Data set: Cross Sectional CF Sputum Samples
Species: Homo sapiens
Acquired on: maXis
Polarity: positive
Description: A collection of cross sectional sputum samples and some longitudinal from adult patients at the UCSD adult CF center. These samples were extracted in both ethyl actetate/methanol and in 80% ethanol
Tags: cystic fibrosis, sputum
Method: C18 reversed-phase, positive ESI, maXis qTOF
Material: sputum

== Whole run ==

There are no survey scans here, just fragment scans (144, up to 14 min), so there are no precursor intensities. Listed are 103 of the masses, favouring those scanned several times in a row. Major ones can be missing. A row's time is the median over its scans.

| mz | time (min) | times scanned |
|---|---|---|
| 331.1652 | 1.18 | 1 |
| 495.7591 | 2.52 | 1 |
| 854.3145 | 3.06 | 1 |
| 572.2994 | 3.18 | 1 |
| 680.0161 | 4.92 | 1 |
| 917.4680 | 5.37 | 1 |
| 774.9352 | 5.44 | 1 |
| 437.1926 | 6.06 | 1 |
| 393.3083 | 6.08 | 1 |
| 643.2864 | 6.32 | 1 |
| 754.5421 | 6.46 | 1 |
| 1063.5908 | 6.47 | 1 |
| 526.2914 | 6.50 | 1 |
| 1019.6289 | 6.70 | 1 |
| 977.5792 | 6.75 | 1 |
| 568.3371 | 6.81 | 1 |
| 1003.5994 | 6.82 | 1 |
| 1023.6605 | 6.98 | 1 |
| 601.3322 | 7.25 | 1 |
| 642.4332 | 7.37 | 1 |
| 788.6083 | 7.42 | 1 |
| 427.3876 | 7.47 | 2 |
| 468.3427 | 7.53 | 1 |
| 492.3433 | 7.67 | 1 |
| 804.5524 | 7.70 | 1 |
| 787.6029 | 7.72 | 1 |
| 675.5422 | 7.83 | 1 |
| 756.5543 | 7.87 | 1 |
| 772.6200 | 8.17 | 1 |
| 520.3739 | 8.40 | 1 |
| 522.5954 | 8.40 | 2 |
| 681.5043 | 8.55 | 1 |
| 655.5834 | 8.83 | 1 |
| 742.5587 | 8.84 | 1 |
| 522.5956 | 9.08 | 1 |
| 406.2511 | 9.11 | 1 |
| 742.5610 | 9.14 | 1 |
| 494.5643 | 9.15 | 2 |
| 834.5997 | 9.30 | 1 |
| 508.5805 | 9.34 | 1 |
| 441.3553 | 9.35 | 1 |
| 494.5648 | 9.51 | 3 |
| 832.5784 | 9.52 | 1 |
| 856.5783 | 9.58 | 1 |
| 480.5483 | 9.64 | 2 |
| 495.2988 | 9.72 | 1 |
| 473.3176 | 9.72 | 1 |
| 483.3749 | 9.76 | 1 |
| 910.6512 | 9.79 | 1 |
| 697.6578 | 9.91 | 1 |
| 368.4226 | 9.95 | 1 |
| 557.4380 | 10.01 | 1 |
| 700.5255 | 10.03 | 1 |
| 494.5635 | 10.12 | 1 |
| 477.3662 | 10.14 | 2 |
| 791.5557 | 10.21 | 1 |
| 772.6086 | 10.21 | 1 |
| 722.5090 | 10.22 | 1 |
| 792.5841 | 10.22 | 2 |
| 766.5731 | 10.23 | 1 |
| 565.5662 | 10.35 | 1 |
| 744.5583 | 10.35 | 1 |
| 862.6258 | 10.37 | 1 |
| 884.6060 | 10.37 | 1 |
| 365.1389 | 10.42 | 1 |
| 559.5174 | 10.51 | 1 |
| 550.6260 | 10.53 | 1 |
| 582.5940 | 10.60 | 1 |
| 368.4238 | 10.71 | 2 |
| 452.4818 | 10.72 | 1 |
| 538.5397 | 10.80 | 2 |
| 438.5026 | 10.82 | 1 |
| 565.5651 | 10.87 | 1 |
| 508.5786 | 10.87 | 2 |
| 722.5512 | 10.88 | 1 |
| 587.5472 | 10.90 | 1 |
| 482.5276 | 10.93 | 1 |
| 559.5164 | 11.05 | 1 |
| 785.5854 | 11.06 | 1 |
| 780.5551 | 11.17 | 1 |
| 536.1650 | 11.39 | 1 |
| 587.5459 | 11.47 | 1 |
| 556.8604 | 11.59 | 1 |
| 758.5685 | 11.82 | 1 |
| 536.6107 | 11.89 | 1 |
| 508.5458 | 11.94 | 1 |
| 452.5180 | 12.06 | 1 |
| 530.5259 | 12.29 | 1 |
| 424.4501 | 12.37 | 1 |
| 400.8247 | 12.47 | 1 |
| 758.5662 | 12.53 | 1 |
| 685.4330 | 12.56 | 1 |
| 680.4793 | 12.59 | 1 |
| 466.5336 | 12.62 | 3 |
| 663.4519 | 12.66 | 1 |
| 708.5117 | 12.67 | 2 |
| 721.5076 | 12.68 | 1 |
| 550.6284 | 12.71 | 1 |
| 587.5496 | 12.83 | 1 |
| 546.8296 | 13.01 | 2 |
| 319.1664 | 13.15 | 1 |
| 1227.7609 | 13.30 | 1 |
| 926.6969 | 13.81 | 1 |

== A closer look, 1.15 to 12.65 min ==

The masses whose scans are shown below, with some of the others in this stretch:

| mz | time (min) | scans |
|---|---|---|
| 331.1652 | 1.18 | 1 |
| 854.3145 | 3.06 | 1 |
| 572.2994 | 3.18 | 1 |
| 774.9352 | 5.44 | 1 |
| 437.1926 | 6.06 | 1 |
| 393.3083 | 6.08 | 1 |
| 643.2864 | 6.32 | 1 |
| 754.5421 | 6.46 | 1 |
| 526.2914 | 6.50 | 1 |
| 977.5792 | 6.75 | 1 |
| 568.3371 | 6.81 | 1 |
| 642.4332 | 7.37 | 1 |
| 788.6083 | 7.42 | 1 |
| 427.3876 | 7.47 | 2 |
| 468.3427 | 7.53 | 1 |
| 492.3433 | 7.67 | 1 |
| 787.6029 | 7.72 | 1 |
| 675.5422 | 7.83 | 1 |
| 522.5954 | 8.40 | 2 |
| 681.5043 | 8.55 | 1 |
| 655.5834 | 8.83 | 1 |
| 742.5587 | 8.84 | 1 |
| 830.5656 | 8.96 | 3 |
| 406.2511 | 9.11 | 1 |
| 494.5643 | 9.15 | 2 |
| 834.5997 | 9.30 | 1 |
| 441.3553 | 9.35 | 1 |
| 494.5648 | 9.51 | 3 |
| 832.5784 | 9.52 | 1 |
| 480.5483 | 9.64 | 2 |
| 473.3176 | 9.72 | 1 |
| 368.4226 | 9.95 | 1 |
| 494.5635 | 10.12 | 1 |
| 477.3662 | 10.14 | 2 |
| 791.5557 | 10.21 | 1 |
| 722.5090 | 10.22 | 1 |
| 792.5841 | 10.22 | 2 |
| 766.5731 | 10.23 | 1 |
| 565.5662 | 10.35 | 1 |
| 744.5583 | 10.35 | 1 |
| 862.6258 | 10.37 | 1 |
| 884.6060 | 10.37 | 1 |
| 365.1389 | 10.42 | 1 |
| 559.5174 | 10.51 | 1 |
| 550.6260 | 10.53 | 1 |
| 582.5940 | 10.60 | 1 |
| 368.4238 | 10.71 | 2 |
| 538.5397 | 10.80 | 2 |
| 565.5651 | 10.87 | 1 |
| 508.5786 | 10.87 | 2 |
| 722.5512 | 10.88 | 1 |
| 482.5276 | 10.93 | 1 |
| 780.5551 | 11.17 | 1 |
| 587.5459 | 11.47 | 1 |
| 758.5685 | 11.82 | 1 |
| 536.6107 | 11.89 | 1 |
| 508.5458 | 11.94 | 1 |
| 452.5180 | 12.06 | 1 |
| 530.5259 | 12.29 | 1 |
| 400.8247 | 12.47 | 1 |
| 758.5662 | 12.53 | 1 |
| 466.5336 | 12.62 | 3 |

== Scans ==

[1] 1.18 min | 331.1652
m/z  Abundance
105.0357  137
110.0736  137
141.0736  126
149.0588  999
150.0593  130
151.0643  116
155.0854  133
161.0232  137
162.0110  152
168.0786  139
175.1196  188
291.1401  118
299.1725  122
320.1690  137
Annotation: Ion C18H23N2O4+, likely [M+H]+ of C18H22N2O4; structure open.
Annotated peaks: 149.0588 = C9H9O2+ loss of C9H14N2O2 | 155.0854 = C12H11+ loss of C6H12N2O4 | 161.0232 = C9H5O3+ loss of C9H18N2O | 168.0786 = C9H12O3+•

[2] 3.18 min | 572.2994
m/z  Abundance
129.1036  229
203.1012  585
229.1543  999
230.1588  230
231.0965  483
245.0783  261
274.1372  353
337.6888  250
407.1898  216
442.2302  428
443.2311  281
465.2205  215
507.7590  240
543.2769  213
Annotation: No confident match or formula.

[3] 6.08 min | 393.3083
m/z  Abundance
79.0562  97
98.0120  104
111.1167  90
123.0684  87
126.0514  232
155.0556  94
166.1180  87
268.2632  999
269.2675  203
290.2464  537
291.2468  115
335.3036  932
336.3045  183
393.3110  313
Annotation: Ion formula probably C21H42N2NaO3+.
Chance of each structure for C21H42N2O3 [M+Na]+: 0.47 Myristamidopropyl betaine, CCCCCCCCCCCCCC(=O)NCCC[N+](C)(C)CC(=O)[O-] | 0.53 other
Annotated peaks: 111.1167 = C8H15+ | 126.0514 = C4H9NNaO2+ | 268.2632 = C17H34NO+ loss of C4H8NNaO2 | 393.3110 = C21H42N2NaO3+ precursor

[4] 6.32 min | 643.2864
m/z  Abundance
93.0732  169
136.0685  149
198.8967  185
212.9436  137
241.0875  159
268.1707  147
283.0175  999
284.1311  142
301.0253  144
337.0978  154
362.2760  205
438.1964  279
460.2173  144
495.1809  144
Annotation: Tentatively the lipid LPI 20:4 (C29H49O12P, [M+Na]+). A better scan would help confirm this.
Annotated peaks: 212.9436 = C3H2O9P+ | 241.0875 = C15H13O3+ | 283.0175 = C6H13NaO9P+

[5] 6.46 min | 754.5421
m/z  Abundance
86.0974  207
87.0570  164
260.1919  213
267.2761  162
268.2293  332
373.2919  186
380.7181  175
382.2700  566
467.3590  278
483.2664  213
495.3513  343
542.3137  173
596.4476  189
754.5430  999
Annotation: Small ions: 86.0974 C5H12N+.

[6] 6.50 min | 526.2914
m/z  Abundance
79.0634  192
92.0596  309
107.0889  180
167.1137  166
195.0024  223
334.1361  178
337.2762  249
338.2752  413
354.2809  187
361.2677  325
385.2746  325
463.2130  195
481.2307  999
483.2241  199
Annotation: Level 4: C27H45NO7P+.
Annotated peaks: 354.2809 = C24H36NO+ loss of C3H9O6P | 385.2746 = C25H37O3+ loss of C2H8NO4P

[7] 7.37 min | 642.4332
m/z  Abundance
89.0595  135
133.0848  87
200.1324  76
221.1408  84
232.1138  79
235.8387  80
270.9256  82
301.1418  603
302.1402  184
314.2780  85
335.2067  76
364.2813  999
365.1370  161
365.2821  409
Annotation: Small ions: 89.0595 C4H9O2+.

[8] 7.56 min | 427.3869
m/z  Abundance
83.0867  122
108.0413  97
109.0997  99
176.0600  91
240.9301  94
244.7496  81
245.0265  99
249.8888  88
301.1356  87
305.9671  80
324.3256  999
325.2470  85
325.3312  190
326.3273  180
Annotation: Ion C25H51N2O3+, likely [M+H]+ of C25H50N2O3; structure open. A better scan would help confirm this.
Chance of each structure for C25H50N2O3 [M+H]+: 0.41 carboxymethyl-dimethyl-[3-(octadecanoylamino)propyl]azanium, CCCCCCCCCCCCCCCCCC(=O)NCCC[N+](C)(C)CC(=O)[O-] | 0.09 CC(C)CCCCCCCCCCCCCCC(=O)NCCC[N+](C)(C)CC(=O)[O-] | 0.50 other
Annotated peaks: 324.3256 = C21H42NO+ loss of C4H9NO2

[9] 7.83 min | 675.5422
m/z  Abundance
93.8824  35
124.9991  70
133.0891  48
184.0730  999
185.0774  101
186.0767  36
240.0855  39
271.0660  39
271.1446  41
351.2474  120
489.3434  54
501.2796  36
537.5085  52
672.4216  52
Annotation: SM 32:1;O2, C37H75N2O6P, [M+H]+; sphingomyelin by its class-specific fragments.
Annotated peaks: 489.3434 = C25H50N2O5P+ loss of C12H26O

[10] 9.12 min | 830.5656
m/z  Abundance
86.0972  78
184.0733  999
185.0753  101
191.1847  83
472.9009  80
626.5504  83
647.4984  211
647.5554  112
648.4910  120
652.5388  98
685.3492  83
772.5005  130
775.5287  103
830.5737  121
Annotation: Ion formula probably C48H81NO8P+. Likely class: Glycerophospholipids.
Annotated peaks: 86.0972 = C5H12N+ | 626.5504 = C41H72NO3+ | 772.5005 = C45H73O8P+• | 775.5287 = C45H76O8P+ loss of C3H5N | 830.5737 = C48H81NO8P+ precursor

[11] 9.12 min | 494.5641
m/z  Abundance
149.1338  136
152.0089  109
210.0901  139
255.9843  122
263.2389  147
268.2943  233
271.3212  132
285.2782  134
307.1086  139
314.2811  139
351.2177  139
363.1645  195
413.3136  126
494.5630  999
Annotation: Ion formula probably C34H72N+. A better scan would help confirm this. Some main peaks are unassigned, so the spectrum may be mixed.

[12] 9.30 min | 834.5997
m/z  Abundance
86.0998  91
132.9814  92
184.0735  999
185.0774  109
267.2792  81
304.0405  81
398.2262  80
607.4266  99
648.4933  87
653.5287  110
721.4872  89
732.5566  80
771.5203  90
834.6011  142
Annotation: [M+H]+ of PC 40:6, C48H84NO8P (rule-based lipid annotation).
Annotated peaks: 648.4933 = C35H71NO7P+ loss of C13H14O | 834.6011 = C48H85NO8P+ precursor

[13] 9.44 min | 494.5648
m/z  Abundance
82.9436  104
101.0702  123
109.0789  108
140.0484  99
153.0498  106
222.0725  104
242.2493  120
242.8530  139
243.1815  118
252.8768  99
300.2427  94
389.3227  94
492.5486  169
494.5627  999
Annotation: Ion formula probably C34H72N+.

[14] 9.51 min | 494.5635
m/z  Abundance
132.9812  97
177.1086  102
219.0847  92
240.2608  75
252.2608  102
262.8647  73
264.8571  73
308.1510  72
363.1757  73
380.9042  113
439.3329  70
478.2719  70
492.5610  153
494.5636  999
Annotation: Ion formula probably C34H72N+. A better scan would help confirm this.

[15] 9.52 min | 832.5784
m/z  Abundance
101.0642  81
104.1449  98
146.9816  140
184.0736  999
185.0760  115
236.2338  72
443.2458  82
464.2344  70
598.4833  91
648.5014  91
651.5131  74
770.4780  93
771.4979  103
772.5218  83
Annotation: Likely the lipid PC 40:7 (C48H82NO8P, [M+H]+). A better scan would help confirm this.
Annotated peaks: 648.5014 = C42H66NO4+ | 772.5218 = C45H75NO7P+ loss of C3H8O

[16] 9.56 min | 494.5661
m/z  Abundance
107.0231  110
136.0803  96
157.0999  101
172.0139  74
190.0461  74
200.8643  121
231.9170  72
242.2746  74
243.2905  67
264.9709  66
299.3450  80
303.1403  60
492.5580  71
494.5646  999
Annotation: Ion formula probably C34H72N+. A better scan would help confirm this.

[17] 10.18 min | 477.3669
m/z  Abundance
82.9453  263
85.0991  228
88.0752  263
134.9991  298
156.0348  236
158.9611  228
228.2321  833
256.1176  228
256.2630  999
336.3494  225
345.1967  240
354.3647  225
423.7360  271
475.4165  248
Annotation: Mass differences fit C2H8NO4P to 336.3494. Small ions: 88.0752 C4H10NO+.

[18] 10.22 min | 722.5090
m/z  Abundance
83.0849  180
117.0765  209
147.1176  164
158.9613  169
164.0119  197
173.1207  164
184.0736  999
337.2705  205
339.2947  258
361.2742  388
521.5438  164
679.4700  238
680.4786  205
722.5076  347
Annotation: Precursor ion composition C41H73NO7P+; no structure assigned.
Annotated peaks: 83.0849 = C6H11+ | 147.1176 = C11H15+ | 173.1207 = C12H15N+• | 361.2742 = C23H37O3+ | 679.4700 = C39H68O7P+ loss of C2H5N | 680.4786 = C39H69O7P+• | 722.5076 = C41H73NO7P+ precursor

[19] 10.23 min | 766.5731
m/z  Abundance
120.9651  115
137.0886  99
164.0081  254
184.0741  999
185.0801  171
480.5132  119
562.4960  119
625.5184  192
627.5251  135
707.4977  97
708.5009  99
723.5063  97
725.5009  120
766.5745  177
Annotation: Ion formula probably C44H81NO7P+. Likely class: Glycerophospholipids.
Annotated peaks: 480.5132 = C32H66NO+ | 562.4960 = C32H69NO4P+ | 707.4977 = C41H72O7P+ loss of C3H9N | 708.5009 = C40H71NO7P+ loss of C4H10 | 766.5745 = C44H81NO7P+ precursor

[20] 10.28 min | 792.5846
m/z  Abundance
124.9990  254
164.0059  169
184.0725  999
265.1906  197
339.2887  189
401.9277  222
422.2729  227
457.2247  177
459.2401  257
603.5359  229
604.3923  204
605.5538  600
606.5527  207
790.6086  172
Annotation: ether phosphatidylcholine; PC O-38:6; C46H82NO7P; [M+H]+.
Annotated peaks: 124.9990 = C2H6O4P+ | 339.2887 = C21H39O3+ | 457.2247 = C22H36NO7P+• | 459.2401 = C22H38NO7P+• | 603.5359 = C39H71O4+ loss of C7H12NO3P | 604.3923 = C35H57O6P+•

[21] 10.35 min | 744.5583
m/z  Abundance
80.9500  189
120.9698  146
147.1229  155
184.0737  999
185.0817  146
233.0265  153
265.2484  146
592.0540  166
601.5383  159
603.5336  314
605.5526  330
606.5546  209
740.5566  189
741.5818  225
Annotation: Small ions: 147.1229 C5H15N4O+.

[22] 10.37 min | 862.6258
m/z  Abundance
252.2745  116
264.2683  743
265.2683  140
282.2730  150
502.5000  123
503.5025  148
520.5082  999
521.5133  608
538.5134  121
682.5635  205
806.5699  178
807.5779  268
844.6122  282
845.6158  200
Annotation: Ion C46H88NO13+, likely [M+H]+ of C46H87NO13; structure open. Likely class: Sphingolipids.
Annotated peaks: 264.2683 = C18H34N+ | 502.5000 = C34H64NO+ | 520.5082 = C34H66NO2+ | 682.5635 = C40H76NO7+ loss of C6H12O6 | 807.5779 = C43H83O13+ loss of C3H5N | 844.6122 = C46H86NO12+ loss of H2O

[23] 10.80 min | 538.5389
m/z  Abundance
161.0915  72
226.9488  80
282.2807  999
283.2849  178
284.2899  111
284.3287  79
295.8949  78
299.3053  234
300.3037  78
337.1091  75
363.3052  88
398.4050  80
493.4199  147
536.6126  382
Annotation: Ion formula probably C34H69N2O2+. What was isolated is the M+1 isotope of that ion.

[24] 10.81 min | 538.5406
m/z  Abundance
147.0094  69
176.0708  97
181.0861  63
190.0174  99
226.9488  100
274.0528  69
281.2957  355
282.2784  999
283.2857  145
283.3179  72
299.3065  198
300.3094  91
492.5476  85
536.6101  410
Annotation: Ion formula probably C34H69N2O2+. What was isolated is the M+1 isotope of that ion.

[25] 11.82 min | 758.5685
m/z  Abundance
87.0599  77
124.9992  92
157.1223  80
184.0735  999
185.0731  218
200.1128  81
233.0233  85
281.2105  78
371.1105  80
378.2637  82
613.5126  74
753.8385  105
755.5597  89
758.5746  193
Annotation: phosphatidylcholine; PC 34:2; C42H80NO8P; [M+H]+.
Annotated peaks: 124.9992 = C2H6O4P+ | 157.1223 = C9H17O2+ | 281.2105 = C17H29O3+ | 378.2637 = C22H36NO4+ | 758.5746 = C42H81NO8P+ precursor

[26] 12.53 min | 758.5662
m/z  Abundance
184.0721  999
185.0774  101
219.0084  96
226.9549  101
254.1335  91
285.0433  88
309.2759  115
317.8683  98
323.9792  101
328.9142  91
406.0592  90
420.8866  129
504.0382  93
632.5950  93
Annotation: Lipid: PC 34:2 (C42H80NO8P, [M+H]+).
Annotated peaks: 632.5950 = C41H78NO3+ loss of CH3O5P

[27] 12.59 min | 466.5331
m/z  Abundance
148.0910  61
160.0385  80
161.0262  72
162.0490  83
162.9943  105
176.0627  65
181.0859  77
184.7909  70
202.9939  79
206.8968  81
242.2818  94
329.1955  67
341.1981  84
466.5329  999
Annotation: Ion formula probably C32H68N+.

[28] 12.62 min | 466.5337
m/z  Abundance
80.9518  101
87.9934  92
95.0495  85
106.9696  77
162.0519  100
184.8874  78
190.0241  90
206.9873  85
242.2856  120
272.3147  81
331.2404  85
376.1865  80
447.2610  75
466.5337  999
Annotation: Ion formula probably C32H68N+.

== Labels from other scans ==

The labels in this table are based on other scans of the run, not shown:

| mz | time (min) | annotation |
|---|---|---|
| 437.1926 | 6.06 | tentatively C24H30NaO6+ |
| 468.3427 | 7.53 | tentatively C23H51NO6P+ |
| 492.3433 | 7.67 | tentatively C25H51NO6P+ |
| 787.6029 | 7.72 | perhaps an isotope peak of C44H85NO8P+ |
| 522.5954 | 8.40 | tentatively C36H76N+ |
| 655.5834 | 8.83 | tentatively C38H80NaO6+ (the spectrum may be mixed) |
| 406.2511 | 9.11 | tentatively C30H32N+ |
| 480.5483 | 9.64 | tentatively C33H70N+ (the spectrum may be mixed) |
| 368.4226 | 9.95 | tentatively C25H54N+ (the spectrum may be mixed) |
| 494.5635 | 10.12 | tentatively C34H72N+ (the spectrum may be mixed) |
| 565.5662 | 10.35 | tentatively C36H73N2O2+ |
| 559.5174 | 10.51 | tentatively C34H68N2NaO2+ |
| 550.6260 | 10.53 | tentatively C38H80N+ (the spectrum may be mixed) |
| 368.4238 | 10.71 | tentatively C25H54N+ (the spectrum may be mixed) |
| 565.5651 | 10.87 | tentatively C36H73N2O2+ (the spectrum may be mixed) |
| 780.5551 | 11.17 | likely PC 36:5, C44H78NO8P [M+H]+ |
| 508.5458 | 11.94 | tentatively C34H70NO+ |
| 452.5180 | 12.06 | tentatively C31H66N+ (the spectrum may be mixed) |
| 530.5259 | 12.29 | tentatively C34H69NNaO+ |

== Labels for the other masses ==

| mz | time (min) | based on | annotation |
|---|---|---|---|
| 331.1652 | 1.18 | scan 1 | probably C18H22N2O4 [M+H]+ |
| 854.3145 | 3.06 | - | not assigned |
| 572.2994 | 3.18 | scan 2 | not assigned |
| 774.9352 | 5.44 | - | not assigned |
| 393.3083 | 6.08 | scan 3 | tentatively C21H42N2NaO3+ |
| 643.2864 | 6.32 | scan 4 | tentatively LPI 20:4, C29H49O12P [M+Na]+ |
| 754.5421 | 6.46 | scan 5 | not assigned |
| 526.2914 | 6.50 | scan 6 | C27H45NO7P+ |
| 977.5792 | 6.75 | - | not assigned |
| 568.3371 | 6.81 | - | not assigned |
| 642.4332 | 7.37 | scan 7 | not assigned |
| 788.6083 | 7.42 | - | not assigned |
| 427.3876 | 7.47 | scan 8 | probably C25H50N2O3 [M+H]+ |
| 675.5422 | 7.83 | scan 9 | SM 32:1;O2, C37H75N2O6P [M+H]+ |
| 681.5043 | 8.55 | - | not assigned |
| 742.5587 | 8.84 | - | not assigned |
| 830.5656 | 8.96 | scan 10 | tentatively C48H81NO8P+ |
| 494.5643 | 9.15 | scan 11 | tentatively C34H72N+ (the spectrum may be mixed) |
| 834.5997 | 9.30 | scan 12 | PC 40:6, C48H84NO8P [M+H]+ |
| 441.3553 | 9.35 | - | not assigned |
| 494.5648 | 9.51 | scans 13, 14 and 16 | tentatively C34H72N+ |
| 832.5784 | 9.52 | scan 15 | likely PC 40:7, C48H82NO8P [M+H]+ |
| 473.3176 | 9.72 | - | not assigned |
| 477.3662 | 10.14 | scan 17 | not assigned |
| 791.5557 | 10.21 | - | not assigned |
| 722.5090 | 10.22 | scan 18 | C41H73NO7P+ |
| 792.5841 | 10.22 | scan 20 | PC O-38:6, C46H82NO7P [M+H]+ |
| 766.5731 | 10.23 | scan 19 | tentatively C44H81NO7P+ |
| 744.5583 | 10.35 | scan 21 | not assigned |
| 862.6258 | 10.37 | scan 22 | probably C46H87NO13 [M+H]+ |
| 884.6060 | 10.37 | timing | probably [M+Na]+ of the molecule that gives 862.6258 (C46H87NO13) |
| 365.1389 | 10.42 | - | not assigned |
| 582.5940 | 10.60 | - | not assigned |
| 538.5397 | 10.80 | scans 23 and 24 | perhaps an isotope peak of C34H69N2O2+ |
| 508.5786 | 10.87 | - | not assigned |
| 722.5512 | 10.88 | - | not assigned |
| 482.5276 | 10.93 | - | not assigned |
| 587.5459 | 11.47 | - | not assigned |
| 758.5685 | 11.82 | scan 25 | PC 34:2, C42H80NO8P [M+H]+ |
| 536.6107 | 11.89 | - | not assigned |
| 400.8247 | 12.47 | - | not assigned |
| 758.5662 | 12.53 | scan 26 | PC 34:2, C42H80NO8P [M+H]+ |
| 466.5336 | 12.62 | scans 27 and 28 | tentatively C32H68N+ |

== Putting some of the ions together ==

- At 10.37 min, 2 masses probably come from one molecule, C46H87NO13: 862.6258 [M+H]+ and 884.6060 [M+Na]+.